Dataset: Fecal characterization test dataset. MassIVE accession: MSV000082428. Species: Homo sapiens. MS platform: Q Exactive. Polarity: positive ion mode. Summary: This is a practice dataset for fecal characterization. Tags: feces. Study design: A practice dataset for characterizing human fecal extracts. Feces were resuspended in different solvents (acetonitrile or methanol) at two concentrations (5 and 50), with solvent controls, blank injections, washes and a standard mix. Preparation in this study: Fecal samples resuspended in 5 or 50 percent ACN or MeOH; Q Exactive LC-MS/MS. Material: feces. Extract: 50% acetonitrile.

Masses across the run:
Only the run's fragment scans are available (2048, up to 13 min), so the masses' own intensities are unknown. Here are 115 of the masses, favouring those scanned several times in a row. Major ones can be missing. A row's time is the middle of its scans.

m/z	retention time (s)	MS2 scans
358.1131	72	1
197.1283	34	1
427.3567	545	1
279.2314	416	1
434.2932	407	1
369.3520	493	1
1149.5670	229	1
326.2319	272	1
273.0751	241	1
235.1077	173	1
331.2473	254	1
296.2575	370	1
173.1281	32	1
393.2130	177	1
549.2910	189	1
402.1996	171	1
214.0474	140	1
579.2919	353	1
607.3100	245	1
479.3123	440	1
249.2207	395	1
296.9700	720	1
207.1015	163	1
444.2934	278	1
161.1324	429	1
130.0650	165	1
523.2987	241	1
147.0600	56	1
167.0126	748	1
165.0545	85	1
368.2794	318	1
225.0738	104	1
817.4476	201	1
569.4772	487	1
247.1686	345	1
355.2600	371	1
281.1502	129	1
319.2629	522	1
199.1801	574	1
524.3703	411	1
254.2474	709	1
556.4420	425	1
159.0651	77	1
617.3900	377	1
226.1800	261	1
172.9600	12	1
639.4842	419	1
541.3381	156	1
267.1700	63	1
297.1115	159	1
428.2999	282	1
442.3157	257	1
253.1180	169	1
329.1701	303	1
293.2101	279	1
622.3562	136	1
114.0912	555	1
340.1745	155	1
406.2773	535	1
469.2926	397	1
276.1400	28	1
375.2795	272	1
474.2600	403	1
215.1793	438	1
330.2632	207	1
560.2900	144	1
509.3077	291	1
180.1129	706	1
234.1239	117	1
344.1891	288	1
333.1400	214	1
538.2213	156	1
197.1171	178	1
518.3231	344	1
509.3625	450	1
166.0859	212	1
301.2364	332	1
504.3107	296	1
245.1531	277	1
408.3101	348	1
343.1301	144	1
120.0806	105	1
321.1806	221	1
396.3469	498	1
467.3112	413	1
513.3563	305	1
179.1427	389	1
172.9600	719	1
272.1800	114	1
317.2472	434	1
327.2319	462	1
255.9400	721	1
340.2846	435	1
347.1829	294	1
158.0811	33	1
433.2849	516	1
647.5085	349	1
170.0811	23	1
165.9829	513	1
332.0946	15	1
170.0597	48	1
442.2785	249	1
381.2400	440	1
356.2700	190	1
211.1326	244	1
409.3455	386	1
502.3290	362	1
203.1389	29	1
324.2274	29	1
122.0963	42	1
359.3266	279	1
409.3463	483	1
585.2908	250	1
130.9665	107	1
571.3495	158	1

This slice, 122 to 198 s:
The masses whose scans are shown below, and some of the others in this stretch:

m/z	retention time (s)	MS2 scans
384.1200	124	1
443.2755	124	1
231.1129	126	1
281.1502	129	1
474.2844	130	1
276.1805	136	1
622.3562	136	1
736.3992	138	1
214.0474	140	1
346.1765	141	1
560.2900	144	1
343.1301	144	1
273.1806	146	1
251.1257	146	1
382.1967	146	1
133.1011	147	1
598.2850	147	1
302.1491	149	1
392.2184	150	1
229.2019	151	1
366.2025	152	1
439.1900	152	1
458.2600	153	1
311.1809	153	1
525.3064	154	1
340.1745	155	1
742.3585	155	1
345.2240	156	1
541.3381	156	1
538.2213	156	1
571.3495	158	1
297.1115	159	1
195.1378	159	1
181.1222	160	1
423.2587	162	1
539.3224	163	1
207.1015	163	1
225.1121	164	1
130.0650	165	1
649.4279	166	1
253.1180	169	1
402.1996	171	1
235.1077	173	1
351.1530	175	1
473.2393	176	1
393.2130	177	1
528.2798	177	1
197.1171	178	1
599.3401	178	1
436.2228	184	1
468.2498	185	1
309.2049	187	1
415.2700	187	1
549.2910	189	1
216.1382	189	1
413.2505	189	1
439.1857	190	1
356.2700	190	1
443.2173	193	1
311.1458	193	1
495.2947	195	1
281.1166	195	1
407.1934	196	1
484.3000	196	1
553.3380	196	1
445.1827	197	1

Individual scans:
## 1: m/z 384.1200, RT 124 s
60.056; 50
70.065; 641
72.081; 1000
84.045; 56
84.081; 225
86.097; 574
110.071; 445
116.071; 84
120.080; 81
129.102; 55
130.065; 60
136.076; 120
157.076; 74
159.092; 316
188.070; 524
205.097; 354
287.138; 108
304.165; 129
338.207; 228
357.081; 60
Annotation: Neutral losses: SO3 to 304.165. Fragments with one fitting formula: 159.092 C10H11N2+, 157.076 C10H9N2+, 136.076 C8H10NO+, 130.065 C9H8N+, 129.102 C6H13N2O+, 120.080 C8H10N+, 116.071 C5H10NO2+, 110.071 C5H8N3+, 86.097 C5H12N+, 84.081 C5H10N+, 84.045 C4H6NO+, 72.081 C4H10N+, 70.065 C4H8N+. Possible markers: 159.092 (tryptophan immonium), 110.071 (histidine immonium), 86.097 (leucine or isoleucine immonium). No formula scored well. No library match.

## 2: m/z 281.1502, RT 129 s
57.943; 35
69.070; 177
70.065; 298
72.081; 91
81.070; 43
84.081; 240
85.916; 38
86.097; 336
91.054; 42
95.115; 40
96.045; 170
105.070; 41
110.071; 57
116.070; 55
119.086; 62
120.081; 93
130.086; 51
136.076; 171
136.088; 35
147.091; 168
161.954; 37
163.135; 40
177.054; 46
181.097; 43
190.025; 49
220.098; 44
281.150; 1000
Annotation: Ion C14H21N2O4+, likely [M+H]+ of C14H20N2O4; structure open. Likely class: Carboxylic acids and derivatives.
Fragment ions:
- 69.070 C5H9+
- 70.065 C4H8N+
- 72.081 C4H10N+
- 81.070 C6H9+
- 84.081 C5H10N+
- 86.097 C5H12N+
- 91.054 C7H7+
- 96.045 C5H6NO+
- 105.070 C8H9+
- 116.070 C5H10NO2+
- 119.086 C9H11+
- 120.081 C8H10N+
- 130.086 C6H12NO2+
- 136.076 C8H10NO+
- 136.088 C9H12O+•
- 147.091 C9H11N2+
- 163.135 C11H17N+•
- 177.054 C10H9O3+
- 181.097 C9H13N2O2+
- 281.150 C14H21N2O4+ (precursor)

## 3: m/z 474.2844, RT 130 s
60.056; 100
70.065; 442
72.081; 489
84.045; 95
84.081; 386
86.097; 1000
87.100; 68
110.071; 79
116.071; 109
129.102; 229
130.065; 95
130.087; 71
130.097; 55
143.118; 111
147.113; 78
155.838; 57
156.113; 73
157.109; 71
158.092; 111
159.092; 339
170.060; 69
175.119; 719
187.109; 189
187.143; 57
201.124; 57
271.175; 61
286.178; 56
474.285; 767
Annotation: Fragments with one fitting formula: 159.092 C10H11N2+, 158.092 C6H12N3O2+, 157.109 C6H13N4O+, 156.113 C7H14N3O+, 147.113 C6H15N2O2+, 143.118 C7H15N2O+, 130.097 C5H12N3O+, 130.065 C9H8N+, 129.102 C6H13N2O+, 116.071 C5H10NO2+, 110.071 C5H8N3+, 86.097 C5H12N+, 84.081 C5H10N+, 84.045 C4H6NO+, 72.081 C4H10N+, 70.065 C4H8N+. Possible markers: 159.092 (tryptophan immonium), 86.097 (leucine or isoleucine immonium), 84.081 (lysine or pipecolate immonium). No formula scored well. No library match.

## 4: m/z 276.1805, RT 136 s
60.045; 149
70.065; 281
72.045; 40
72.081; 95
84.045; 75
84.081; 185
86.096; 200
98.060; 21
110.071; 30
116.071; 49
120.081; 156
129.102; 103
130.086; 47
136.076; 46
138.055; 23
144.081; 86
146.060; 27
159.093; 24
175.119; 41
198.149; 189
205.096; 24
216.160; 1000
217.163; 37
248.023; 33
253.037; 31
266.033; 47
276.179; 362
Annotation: Ion C13H26NO5+, likely [M+H]+ of C13H25NO5; structure open.
Fragment ions:
- 60.045 C2H6NO+
- 70.065 C4H8N+
- 72.045 C3H6NO+
- 72.081 C4H10N+
- 84.045 C4H6NO+
- 84.081 C5H10N+
- 86.096 C5H12N+
- 116.071 C5H10NO2+
- 120.081 C8H10N+
- 130.086 C6H12NO2+
- 136.076 C8H10NO+
- 144.081 C10H10N+
- 198.149 C11H20NO2+ (C2H6O3 lost)
- 216.160 C11H22NO3+ (C2H4O2 lost)
- 276.179 C13H26NO5+ (precursor)

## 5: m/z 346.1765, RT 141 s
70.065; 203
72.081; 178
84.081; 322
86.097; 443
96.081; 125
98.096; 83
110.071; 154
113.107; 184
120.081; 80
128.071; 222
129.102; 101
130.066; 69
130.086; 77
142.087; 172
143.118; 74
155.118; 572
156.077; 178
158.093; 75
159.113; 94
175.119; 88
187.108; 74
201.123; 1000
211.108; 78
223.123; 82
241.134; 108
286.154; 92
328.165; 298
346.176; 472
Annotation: Tentative composition C18H24N3O4+.
Chance of each structure for C18H23N3O4 [M+H]+:
- CC(=O)NC(CCCCNCC(=O)c1c[nH]c2ccccc12)C(=O)O (in silico), p=0.16
- other, p=0.84
Fragment ions:
- 70.065 C4H8N+
- 72.081 C4H10N+
- 84.081 C5H10N+
- 86.097 C5H12N+
- 96.081 C6H10N+
- 98.096 C6H12N+
- 110.071 C5H8N3+
- 113.107 C6H13N2+
- 120.081 C8H10N+
- 128.071 C6H10NO2+
- 129.102 C6H13N2O+
- 130.066 C9H8N+
- 130.086 C6H12NO2+
- 142.087 C7H12NO2+
- 143.118 C7H15N2O+
- 155.118 C8H15N2O+
- 156.077 C6H10N3O2+
- 158.093 C6H12N3O2+
- 159.113 C7H15N2O2+
- 187.108 C8H15N2O3+
- 201.123 C9H17N2O3+
- 211.108 C10H15N2O3+
- 223.123 C15H15N2+
- 241.134 C15H17N2O+
- 286.154 C16H20N3O2+ (C2H4O2 lost)
- 328.165 C18H22N3O3+ (H2O lost)
- 346.176 C18H24N3O4+ (precursor)

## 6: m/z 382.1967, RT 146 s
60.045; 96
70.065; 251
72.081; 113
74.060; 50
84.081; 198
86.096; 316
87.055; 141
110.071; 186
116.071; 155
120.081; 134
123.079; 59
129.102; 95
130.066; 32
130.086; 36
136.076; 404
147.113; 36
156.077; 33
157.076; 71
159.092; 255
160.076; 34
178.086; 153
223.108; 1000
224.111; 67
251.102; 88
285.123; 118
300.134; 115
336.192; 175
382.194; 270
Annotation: Tentatively Ser-Tyr-Ile, CCC(C)C(NC(=O)C(Cc1ccc(O)cc1)NC(=O)C(N)CO)C(=O)O or a related isomer (C18H27N3O6, [M+H]+).
Chance of each structure for C18H27N3O6 [M+H]+:
- Ser-Tyr-Ile, CCC(C)C(NC(=O)C(Cc1ccc(O)cc1)NC(=O)C(N)CO)C(=O)O, p=0.17
- Ser-Tyr-Leu, CC(C)CC(NC(=O)C(Cc1ccc(O)cc1)NC(=O)C(N)CO)C(=O)O, p=0.13
- other, p=0.70
Fragment ions:
- 60.045 C2H6NO+
- 70.065 C4H8N+
- 72.081 C4H10N+
- 74.060 C3H8NO+
- 84.081 C5H10N+
- 86.096 C5H12N+
- 87.055 C3H7N2O+
- 110.071 C5H8N3+
- 116.071 C5H10NO2+
- 120.081 C8H10N+
- 129.102 C6H13N2O+
- 136.076 C8H10NO+
- 157.076 C10H9N2+
- 159.092 C10H11N2+
- 178.086 C10H12NO2+
- 223.108 C11H15N2O3+
- 251.102 C12H15N2O4+
- 285.123 C16H17N2O3+
- 300.134 C16H18N3O3+
- 336.192 C17H26N3O4+ (CH2O2 lost)
- 382.194 C18H28N3O6+ (precursor)

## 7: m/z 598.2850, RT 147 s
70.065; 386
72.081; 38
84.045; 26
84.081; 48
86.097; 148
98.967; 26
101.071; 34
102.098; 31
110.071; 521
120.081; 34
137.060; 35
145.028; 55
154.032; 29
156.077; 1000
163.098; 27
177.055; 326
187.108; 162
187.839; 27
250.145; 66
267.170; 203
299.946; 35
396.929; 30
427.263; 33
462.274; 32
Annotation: Fragments with one fitting formula: 156.077 C6H10N3O2+, 110.071 C5H8N3+, 86.097 C5H12N+, 70.065 C4H8N+. Possible markers: 110.071 (histidine immonium), 70.065 (proline immonium). No formula scored well. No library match.

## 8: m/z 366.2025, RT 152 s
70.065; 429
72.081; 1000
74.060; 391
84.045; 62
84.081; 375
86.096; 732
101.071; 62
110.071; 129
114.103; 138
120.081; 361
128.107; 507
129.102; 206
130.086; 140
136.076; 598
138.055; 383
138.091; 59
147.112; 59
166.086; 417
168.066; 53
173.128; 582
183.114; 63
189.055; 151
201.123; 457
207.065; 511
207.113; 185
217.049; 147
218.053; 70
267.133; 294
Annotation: Tentatively Ser-Ile-Phe, CCC(C)C(NC(=O)C(N)CO)C(=O)NC(Cc1ccccc1)C(=O)O or a related isomer (C18H27N3O5, [M+H]+).
Fragment ions:
- 70.065 C4H8N+
- 72.081 C4H10N+
- 74.060 C3H8NO+
- 84.045 C4H6NO+
- 84.081 C5H10N+
- 86.096 C5H12N+
- 101.071 C4H9N2O+
- 110.071 C5H8N3+
- 114.103 C5H12N3+
- 120.081 C8H10N+
- 128.107 C7H14NO+
- 129.102 C6H13N2O+
- 130.086 C6H12NO2+
- 136.076 C8H10NO+
- 138.055 C7H8NO2+
- 138.091 C8H12NO+
- 147.112 C6H15N2O2+
- 166.086 C9H12NO2+
- 168.066 C8H10NO3+
- 173.128 C8H17N2O2+
- 183.114 C9H15N2O2+
- 189.055 C11H9O3+
- 201.123 C9H17N2O3+
- 207.065 C11H11O4+
- 207.113 C11H15N2O2+
- 267.133 C13H19N2O4+ (C5H9NO lost)

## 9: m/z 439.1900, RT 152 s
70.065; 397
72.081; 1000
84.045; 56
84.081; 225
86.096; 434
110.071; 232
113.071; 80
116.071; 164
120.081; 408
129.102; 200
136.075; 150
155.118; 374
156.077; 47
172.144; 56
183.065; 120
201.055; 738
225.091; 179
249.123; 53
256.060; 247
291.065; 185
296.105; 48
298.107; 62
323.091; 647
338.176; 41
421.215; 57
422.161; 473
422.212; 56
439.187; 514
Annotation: Fragments with one fitting formula: 172.144 C8H18N3O+, 155.118 C8H15N2O+, 129.102 C6H13N2O+, 120.081 C8H10N+, 116.071 C5H10NO2+, 113.071 C5H9N2O+, 110.071 C5H8N3+, 86.096 C5H12N+, 84.081 C5H10N+, 84.045 C4H6NO+, 72.081 C4H10N+, 70.065 C4H8N+. Possible markers: 120.081 (phenylalanine immonium), 110.071 (histidine immonium), 86.096 (leucine or isoleucine immonium). No formula scored well. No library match.

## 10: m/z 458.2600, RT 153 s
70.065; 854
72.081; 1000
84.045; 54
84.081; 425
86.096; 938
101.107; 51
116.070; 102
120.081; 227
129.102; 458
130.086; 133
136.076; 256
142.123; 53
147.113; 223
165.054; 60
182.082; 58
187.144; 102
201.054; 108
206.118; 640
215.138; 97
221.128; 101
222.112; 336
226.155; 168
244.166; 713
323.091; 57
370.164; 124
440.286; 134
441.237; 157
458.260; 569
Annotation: Tentative composition C20H36N5O7+.
Chance of each structure for C20H35N5O7 [M+H]+:
- CC(C)C(N)C(=O)NC(CC(=O)O)C(=O)N1CCCC1C(=O)NC(CCCCN)C(=O)O (in silico), p=0.06
- CC(=O)NC(C)C(=O)NC(C(=O)N1CCCC1C(=O)NC(CCCCN)C(=O)O)C(C)O, p=0.05
- CC(C)C(NC(=O)C(N)CC(=O)O)C(=O)N1CCCC1C(=O)NC(CCCCN)C(=O)O (in silico), p=0.03
- other, p=0.86
Fragment ions:
- 70.065 C4H8N+
- 72.081 C4H10N+
- 84.045 C4H6NO+
- 84.081 C5H10N+
- 86.096 C5H12N+
- 101.107 C5H13N2+
- 116.070 C5H10NO2+
- 120.081 C8H10N+
- 129.102 C6H13N2O+
- 130.086 C6H12NO2+
- 136.076 C8H10NO+
- 142.123 C8H16NO+
- 147.113 C6H15N2O2+
- 165.054 C9H9O3+
- 182.082 C9H12NO3+
- 187.144 C9H19N2O2+
- 201.054 C12H9O3+
- 206.118 C12H16NO2+
- 215.138 C10H19N2O3+
- 221.128 C12H17N2O2+
- 222.112 C12H16NO3+
- 226.155 C11H20N3O2+
- 244.166 C11H22N3O3+
- 458.260 C20H36N5O7+ (precursor)

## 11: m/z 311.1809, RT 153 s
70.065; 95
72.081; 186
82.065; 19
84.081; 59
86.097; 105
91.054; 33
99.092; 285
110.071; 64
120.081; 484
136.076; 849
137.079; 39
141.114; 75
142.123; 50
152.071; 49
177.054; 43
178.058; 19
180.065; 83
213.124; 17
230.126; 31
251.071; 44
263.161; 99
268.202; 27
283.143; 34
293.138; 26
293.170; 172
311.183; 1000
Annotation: Neutral losses: H2O to 293.170. Formula candidates: C12H27N2O7+ 0.54. Top candidate: [M+H]+ of C12H26N2O7. If C12H27N2O7+: fragments: 293.170 C12H25N2O6+, 180.065 C9H10NO3+, 152.071 C8H10NO2+, 142.123 C8H16NO+, 136.076 C8H10NO+, 120.081 C8H10N+, 99.092 C5H11N2+, 86.097 C5H12N+, 84.081 C5H10N+, 72.081 C4H10N+, 70.065 C4H8N+. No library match.

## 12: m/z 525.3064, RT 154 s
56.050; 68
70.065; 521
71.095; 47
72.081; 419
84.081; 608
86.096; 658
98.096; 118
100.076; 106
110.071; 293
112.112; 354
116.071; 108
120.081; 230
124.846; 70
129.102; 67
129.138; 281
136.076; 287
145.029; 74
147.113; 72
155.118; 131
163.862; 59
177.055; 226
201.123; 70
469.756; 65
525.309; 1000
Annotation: Fragments with one fitting formula: 155.118 C8H15N2O+, 147.113 C6H15N2O2+, 136.076 C8H10NO+, 129.138 C7H17N2+, 129.102 C6H13N2O+, 120.081 C8H10N+, 116.071 C5H10NO2+, 112.112 C7H14N+, 110.071 C5H8N3+, 100.076 C5H10NO+, 98.096 C6H12N+, 86.096 C5H12N+, 84.081 C5H10N+, 72.081 C4H10N+, 70.065 C4H8N+, 56.050 C3H6N+. Possible markers: 136.076 (tyrosine immonium), 120.081 (phenylalanine immonium), 110.071 (histidine immonium). Formula candidates: C29H41N4O5+ 0.21. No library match.

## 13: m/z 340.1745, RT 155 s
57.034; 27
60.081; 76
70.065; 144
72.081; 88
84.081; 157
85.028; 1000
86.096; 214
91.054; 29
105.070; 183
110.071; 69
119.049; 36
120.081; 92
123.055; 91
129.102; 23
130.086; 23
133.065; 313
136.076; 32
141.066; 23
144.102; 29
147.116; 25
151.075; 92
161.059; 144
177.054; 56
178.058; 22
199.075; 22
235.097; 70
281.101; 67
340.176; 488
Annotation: Tentative composition C17H26NO6+.
Fragment ions:
- 60.081 C3H10N+
- 70.065 C4H8N+
- 72.081 C4H10N+
- 84.081 C5H10N+
- 85.028 C4H5O2+
- 86.096 C5H12N+
- 105.070 C8H9+
- 120.081 C8H10N+
- 133.065 C9H9O+
- 151.075 C9H11O2+
- 161.059 C10H9O2+
- 177.054 C10H9O3+
- 235.097 C13H15O4+
- 281.101 C14H17O6+ (C3H9N lost)
- 340.176 C17H26NO6+ (precursor)

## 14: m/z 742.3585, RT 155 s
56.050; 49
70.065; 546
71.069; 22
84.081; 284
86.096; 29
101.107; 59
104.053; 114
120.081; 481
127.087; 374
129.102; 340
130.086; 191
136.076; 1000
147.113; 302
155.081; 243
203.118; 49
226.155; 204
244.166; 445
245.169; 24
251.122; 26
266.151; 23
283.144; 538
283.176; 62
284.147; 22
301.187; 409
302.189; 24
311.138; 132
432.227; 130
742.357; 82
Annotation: Tentative composition C36H52N7O8S+.
Fragment ions:
- 56.050 C3H6N+
- 70.065 C4H8N+
- 84.081 C5H10N+
- 101.107 C5H13N2+
- 104.053 C4H10NS+
- 120.081 C8H10N+
- 127.087 C6H11N2O+
- 129.102 C6H13N2O+
- 130.086 C6H12NO2+
- 136.076 C8H10NO+
- 147.113 C6H15N2O2+
- 155.081 C7H11N2O2+
- 203.118 C12H15N2O+
- 226.155 C11H20N3O2+
- 244.166 C11H22N3O3+
- 283.176 C13H23N4O3+
- 301.187 C13H25N4O4+
- 742.357 C36H52N7O8S+ (precursor)

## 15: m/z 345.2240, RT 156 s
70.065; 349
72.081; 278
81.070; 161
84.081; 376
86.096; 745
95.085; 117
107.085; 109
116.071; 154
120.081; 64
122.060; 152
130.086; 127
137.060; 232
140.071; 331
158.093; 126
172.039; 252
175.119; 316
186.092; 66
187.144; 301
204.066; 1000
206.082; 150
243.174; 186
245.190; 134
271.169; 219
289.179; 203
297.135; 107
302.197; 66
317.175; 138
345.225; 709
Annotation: Ion C14H29N6O4+, likely [M+H]+ of C14H28N6O4; structure open.
Fragment ions:
- 70.065 C4H8N+
- 72.081 C4H10N+
- 81.070 C6H9+
- 84.081 C5H10N+
- 86.096 C5H12N+
- 95.085 C7H11+
- 107.085 C8H11+
- 116.071 C5H10NO2+
- 120.081 C8H10N+
- 122.060 C7H8NO+
- 130.086 C6H12NO2+
- 137.060 C8H9O2+
- 140.071 C7H10NO2+
- 158.093 C6H12N3O2+
- 172.039 C10H6NO2+
- 175.119 C6H15N4O2+
- 187.144 C9H19N2O2+
- 345.225 C14H29N6O4+ (precursor)

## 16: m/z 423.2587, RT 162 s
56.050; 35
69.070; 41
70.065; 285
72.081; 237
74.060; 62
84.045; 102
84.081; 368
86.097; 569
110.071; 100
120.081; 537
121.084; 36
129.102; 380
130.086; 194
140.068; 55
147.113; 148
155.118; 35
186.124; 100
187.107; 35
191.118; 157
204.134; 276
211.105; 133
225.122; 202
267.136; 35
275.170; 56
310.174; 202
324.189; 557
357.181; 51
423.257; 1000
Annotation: Tentative composition C19H36N4NaO5+.
Fragment ions:
- 56.050 C3H6N+
- 69.070 C5H9+
- 70.065 C4H8N+
- 72.081 C4H10N+
- 74.060 C3H8NO+
- 84.045 C4H6NO+
- 84.081 C5H10N+
- 86.097 C5H12N+
- 110.071 C5H8N3+
- 120.081 C8H10N+
- 129.102 C6H13N2O+
- 130.086 C6H12NO2+
- 140.068 C5H11NNaO2+
- 147.113 C6H15N2O2+
- 155.118 C8H15N2O+
- 186.124 C8H16N3O2+
- 187.107 C8H15N2O3+
- 191.118 C11H15N2O+
- 204.134 C8H18N3O3+
- 211.105 C8H16N2NaO3+
- 225.122 C9H18N2NaO3+
- 275.170 C9H24N4NaO4+
- 310.174 C13H25N3NaO4+
- 324.189 C14H27N3NaO4+ (C5H9NO lost)
- 423.257 C19H36N4NaO5+ (precursor)

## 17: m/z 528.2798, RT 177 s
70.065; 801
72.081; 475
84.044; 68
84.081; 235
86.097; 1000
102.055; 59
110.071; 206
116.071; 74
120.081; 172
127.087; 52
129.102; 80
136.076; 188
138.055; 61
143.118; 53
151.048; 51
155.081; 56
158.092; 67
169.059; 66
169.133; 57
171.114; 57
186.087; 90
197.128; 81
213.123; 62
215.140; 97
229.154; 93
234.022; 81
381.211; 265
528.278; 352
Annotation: Ion C25H39N5NaO6+, likely [M+Na]+ of C25H39N5O6; structure open.
Fragment ions:
- 70.065 C4H8N+
- 72.081 C4H10N+
- 84.044 C4H6NO+
- 84.081 C5H10N+
- 86.097 C5H12N+
- 102.055 C4H8NO2+
- 110.071 C5H8N3+
- 116.071 C5H10NO2+
- 120.081 C8H10N+
- 127.087 C6H11N2O+
- 129.102 C6H13N2O+
- 136.076 C8H10NO+
- 138.055 C7H8NO2+
- 143.118 C7H15N2O+
- 151.048 C5H8N2NaO2+
- 155.081 C7H11N2O2+
- 158.092 C6H12N3O2+
- 169.059 C5H10N2NaO3+
- 169.133 C9H17N2O+
- 186.087 C7H12N3O3+
- 197.128 C10H17N2O2+
- 213.123 C10H17N2O3+
- 229.154 C11H21N2O3+
- 381.211 C16H30N4NaO5+
- 528.278 C25H39N5NaO6+ (precursor)

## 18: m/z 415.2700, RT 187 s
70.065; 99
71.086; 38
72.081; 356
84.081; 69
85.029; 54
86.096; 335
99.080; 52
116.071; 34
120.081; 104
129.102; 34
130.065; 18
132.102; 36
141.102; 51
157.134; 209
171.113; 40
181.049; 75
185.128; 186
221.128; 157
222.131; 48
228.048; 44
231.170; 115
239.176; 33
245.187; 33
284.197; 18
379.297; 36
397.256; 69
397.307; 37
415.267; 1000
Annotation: Formula candidates: C23H35N4O3+ 0.66. Top candidate: [M+H]+ of C23H34N4O3. If C23H35N4O3+: fragment formulas: 284.197 C14H26N3O3+, 245.187 C12H25N2O3+, 239.176 C13H23N2O2+, 231.170 C11H23N2O3+, 221.128 C12H17N2O2+, 185.128 C9H17N2O2+, 171.113 C8H15N2O2+, 157.134 C8H17N2O+, 141.102 C7H13N2O+, 132.102 C6H14NO2+, 130.065 C9H8N+, 129.102 C6H13N2O+, 120.081 C8H10N+, 116.071 C5H10NO2+, 99.080 C6H11O+, 86.096 C5H12N+, 85.029 C4H5O2+, 84.081 C5H10N+, 72.081 C4H10N+, 71.086 C5H11+, 70.065 C4H8N+. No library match.

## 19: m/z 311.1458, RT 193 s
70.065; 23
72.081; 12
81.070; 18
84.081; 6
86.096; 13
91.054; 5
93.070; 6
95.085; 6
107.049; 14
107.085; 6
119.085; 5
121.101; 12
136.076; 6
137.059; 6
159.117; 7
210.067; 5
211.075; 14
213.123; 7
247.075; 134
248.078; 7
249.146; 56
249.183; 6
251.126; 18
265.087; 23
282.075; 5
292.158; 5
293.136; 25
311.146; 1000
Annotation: Neutral losses: H2O to 293.136, C2H4O2 to 251.126. Fragments with one fitting formula: 159.117 C12H15+, 121.101 C9H13+, 107.049 C7H7O+, 86.096 C5H12N+, 81.070 C6H9+, 72.081 C4H10N+, 70.065 C4H8N+. Possible markers: 70.065 (proline immonium). No formula scored well. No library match.

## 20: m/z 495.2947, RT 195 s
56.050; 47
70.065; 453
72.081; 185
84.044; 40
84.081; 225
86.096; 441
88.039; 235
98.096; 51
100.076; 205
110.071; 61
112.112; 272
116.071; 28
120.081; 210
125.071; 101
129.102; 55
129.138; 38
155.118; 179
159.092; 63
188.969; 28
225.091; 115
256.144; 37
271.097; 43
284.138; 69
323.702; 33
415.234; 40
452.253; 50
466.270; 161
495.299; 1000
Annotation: Ion C28H39N4O4+, likely [M+H]+ of C28H38N4O4; structure open.
Chance of each structure for C28H38N4O4 [M+H]+:
- O=C1CC2NCCCNCCCCN(CCCN1)C(=O)CCc1ccc(O)c(c1)Oc1ccc2cc1 (in silico), p=0.17
- other, p=0.83
Fragment ions:
- 56.050 C3H6N+
- 70.065 C4H8N+
- 72.081 C4H10N+
- 84.044 C4H6NO+
- 84.081 C5H10N+
- 86.096 C5H12N+
- 88.039 C3H6NO2+
- 98.096 C6H12N+
- 100.076 C5H10NO+
- 110.071 C5H8N3+
- 112.112 C7H14N+
- 116.071 C5H10NO2+
- 120.081 C8H10N+
- 125.071 C6H9N2O+
- 129.102 C6H13N2O+
- 129.138 C7H17N2+
- 155.118 C8H15N2O+
- 159.092 C10H11N2+
- 225.091 C15H13O2+
- 256.144 C15H18N3O+
- 415.234 C22H31N4O4+ (C6H8 lost)
- 452.253 C26H34N3O4+ (C2H5N lost)
- 466.270 C27H36N3O4+ (CH3N lost)
- 495.299 C28H39N4O4+ (precursor)

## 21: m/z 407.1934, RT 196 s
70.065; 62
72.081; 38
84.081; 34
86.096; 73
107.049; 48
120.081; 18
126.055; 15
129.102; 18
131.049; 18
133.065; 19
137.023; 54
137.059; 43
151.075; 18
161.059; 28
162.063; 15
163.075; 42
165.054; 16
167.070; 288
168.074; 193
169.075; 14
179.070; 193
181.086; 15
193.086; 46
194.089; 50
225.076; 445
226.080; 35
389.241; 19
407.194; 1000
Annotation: Ion C22H28N2NaO4+, likely [M+Na]+ of C22H28N2O4; structure open. This ion alone may not settle the call.
Fragment ions:
- 70.065 C4H8N+
- 72.081 C4H10N+
- 84.081 C5H10N+
- 86.096 C5H12N+
- 107.049 C7H7O+
- 120.081 C8H10N+
- 133.065 C9H9O+
- 137.023 C7H5O3+
- 137.059 C8H9O2+
- 163.075 C10H11O2+
- 167.070 C9H11O3+
- 179.070 C10H11O3+
- 193.086 C11H13O3+
- 225.076 C12H12NNaO2+•
- 407.194 C22H28N2NaO4+ (precursor)

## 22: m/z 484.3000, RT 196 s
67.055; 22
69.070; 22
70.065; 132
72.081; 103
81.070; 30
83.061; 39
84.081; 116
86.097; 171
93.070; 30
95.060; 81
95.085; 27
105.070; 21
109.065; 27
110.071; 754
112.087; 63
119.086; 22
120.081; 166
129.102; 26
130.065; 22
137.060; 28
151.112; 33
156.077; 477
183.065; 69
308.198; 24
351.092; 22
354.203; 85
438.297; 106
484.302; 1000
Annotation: Ion C24H42N3O7+, likely [M+H]+ of C24H41N3O7; structure open. This scan alone may not settle the call.
Fragment ions:
- 70.065 C4H8N+
- 72.081 C4H10N+
- 81.070 C6H9+
- 83.061 C4H7N2+
- 84.081 C5H10N+
- 86.097 C5H12N+
- 95.060 C5H7N2+
- 110.071 C5H8N3+
- 112.087 C5H10N3+
- 120.081 C8H10N+
- 151.112 C10H15O+
- 156.077 C6H10N3O2+
- 183.065 C9H11O4+
- 354.203 C17H28N3O5+
- 438.297 C23H40N3O5+ (CH2O2 lost)
- 484.302 C24H42N3O7+ (precursor)

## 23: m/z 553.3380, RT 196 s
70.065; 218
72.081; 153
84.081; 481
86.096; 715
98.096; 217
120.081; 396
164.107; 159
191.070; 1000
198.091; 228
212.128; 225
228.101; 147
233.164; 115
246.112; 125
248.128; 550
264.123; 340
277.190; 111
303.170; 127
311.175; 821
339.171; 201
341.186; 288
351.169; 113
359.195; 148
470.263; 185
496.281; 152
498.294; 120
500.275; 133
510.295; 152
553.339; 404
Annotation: Ion C31H45N4O5+, likely [M+H]+ of C31H44N4O5; structure open. This scan alone may not settle the call.
Fragment ions:
- 70.065 C4H8N+
- 72.081 C4H10N+
- 84.081 C5H10N+
- 86.096 C5H12N+
- 98.096 C6H12N+
- 120.081 C8H10N+
- 164.107 C10H14NO+
- 191.070 C11H11O3+
- 198.091 C13H12NO+
- 212.128 C11H18NO3+
- 228.101 C14H14NO2+
- 233.164 C14H21N2O+
- 246.112 C14H16NO3+
- 248.128 C14H18NO3+
- 264.123 C14H18NO4+
- 277.190 C16H25N2O2+
- 303.170 C17H23N2O3+
- 311.175 C19H23N2O2+
- 339.171 C20H23N2O3+
- 341.186 C20H25N2O3+
- 351.169 C21H23N2O3+
- 359.195 C20H27N2O4+
- 470.263 C26H36N3O5+ (C5H9N lost)
- 496.281 C28H38N3O5+ (C3H7N lost)
- 498.294 C28H40N3O5+ (C3H5N lost)
- 510.295 C29H40N3O5+ (C2H5N lost)
- 553.339 C31H45N4O5+ (precursor)

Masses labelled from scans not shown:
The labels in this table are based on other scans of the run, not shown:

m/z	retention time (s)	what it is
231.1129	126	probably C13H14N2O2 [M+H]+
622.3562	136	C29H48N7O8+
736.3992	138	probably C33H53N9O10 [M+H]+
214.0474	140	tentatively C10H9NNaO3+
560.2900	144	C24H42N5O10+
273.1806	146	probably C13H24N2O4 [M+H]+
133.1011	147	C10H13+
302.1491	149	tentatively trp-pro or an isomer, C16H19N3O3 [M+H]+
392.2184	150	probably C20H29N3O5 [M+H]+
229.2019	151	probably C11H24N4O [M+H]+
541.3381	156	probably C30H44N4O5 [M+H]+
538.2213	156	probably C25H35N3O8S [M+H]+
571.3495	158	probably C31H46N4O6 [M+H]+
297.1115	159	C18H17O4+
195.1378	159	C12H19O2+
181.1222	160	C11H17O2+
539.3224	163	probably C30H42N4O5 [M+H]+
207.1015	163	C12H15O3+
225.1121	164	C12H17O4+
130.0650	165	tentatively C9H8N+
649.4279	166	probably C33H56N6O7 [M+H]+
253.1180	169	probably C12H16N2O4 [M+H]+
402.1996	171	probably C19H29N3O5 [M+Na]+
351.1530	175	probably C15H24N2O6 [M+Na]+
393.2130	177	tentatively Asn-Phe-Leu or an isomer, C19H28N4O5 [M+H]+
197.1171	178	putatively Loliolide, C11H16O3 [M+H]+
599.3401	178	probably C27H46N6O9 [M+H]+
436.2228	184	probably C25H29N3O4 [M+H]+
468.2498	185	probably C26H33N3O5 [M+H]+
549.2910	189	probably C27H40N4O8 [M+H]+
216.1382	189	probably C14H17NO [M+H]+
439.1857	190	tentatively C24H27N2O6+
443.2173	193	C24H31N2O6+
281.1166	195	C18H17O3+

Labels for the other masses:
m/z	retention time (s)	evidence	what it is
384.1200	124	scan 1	unknown
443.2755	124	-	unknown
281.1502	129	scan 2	probably C14H20N2O4 [M+H]+
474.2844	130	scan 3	unknown
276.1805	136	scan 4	probably C13H25NO5 [M+H]+
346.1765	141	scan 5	tentatively C18H24N3O4+
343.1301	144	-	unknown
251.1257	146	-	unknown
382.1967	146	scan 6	tentatively Ser-Tyr-Ile or an isomer, C18H27N3O6 [M+H]+
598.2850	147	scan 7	unknown
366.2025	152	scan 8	tentatively Ser-Ile-Phe or an isomer, C18H27N3O5 [M+H]+
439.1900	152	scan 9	unknown
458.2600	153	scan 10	tentatively C20H36N5O7+
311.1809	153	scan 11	unknown
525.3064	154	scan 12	unknown
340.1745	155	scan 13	tentatively C17H26NO6+
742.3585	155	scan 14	tentatively C36H52N7O8S+
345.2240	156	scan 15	probably C14H28N6O4 [M+H]+
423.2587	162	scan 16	tentatively C19H36N4NaO5+
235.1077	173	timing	probably [M+H-H2O]+ of the molecule that gives 253.1180 (C12H16N2O4)
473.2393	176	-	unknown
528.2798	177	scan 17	probably C25H39N5O6 [M+Na]+
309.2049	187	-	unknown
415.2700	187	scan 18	unknown
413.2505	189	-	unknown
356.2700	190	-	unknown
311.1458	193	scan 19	unknown
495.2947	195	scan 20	probably C28H38N4O4 [M+H]+
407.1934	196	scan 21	probably C22H28N2O4 [M+Na]+
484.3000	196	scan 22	probably C24H41N3O7 [M+H]+
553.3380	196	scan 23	probably C31H44N4O5 [M+H]+
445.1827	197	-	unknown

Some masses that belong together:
- At 169 s, 2 masses probably come from one molecule, C12H16N2O4: 253.1180 [M+H]+ and 235.1077 [M+H-H2O]+.